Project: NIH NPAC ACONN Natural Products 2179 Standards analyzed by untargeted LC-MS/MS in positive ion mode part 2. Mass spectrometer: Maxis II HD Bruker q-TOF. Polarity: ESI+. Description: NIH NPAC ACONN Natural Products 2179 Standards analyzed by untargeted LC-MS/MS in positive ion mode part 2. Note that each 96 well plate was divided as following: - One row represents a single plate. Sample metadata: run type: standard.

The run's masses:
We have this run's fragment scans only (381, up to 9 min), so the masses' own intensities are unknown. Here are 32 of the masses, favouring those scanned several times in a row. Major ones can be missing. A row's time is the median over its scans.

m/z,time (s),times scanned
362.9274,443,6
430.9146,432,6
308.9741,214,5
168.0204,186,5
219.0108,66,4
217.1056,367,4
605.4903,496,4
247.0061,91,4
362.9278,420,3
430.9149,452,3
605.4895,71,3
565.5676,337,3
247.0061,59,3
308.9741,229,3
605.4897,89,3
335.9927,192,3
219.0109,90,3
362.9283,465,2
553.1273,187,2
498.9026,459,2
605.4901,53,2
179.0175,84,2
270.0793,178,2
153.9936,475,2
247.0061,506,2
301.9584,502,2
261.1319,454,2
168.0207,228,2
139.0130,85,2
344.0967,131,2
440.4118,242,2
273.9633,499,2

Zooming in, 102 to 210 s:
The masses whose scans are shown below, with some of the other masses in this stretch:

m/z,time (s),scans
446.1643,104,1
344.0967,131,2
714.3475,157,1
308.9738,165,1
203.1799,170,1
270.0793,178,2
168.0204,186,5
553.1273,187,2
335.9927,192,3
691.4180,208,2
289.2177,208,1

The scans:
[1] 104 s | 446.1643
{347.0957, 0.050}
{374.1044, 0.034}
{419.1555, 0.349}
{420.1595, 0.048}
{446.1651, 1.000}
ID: Ion C17H29NNaO11+, likely [M+Na]+ of C17H29NO11; structure open. (p = 0.96).
Candidates for C17H29NO11 [M+Na]+, with the chance of each:
Neolinustatin, CCC(C)(C#N)OC1OC(COC2OC(CO)C(O)C(O)C2O)C(O)C(O)C1O: 0.36
CCC(C)(C#N)OC1OC(C(O)C2OC(CO)C(O)C(O)C2O)C(O)C(O)C1O: 0.07
other: 0.57

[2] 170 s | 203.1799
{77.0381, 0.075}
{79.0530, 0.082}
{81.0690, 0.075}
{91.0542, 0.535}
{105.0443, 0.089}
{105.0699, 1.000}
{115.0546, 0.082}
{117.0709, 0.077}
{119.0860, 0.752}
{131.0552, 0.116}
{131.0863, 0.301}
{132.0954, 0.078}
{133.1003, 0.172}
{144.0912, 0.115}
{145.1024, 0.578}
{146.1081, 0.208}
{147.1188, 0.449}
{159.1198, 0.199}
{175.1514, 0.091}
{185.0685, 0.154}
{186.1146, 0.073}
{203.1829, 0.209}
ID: The ion is C15H23+. (p = 1.00).
Candidates for C15H22 [M+H]+, with the chance of each:
Calamenene, Cc1ccc2c(c1)C(C(C)C)CCC2C: 0.14
alpha-curcumene, CC(C)=CCCC(C)c1ccc(C)cc1: 0.12
CC1CC=CC2=CCC3C(C3(C)C)C21C: 0.04
other: 0.70

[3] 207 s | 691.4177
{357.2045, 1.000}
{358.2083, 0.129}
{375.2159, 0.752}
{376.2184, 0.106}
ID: The ion is C40H60NaO8+. (p = 0.99)

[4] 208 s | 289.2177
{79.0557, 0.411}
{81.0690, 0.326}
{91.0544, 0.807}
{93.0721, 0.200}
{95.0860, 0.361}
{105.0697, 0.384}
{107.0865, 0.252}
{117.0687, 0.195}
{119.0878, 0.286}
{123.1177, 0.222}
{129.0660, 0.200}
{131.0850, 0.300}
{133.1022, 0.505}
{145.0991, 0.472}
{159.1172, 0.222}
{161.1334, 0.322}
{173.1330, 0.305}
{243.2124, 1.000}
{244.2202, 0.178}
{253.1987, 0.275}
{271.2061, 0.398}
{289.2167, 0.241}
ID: The ion is C19H29O2+. (p = 1.00)

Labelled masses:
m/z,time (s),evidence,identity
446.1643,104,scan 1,probably C17H29NO11 [M+Na]+
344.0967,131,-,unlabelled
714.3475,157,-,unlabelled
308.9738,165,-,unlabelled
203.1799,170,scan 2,C15H23+
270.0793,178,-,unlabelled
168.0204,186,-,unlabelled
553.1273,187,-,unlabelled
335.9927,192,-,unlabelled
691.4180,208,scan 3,C40H60NaO8+
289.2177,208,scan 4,C19H29O2+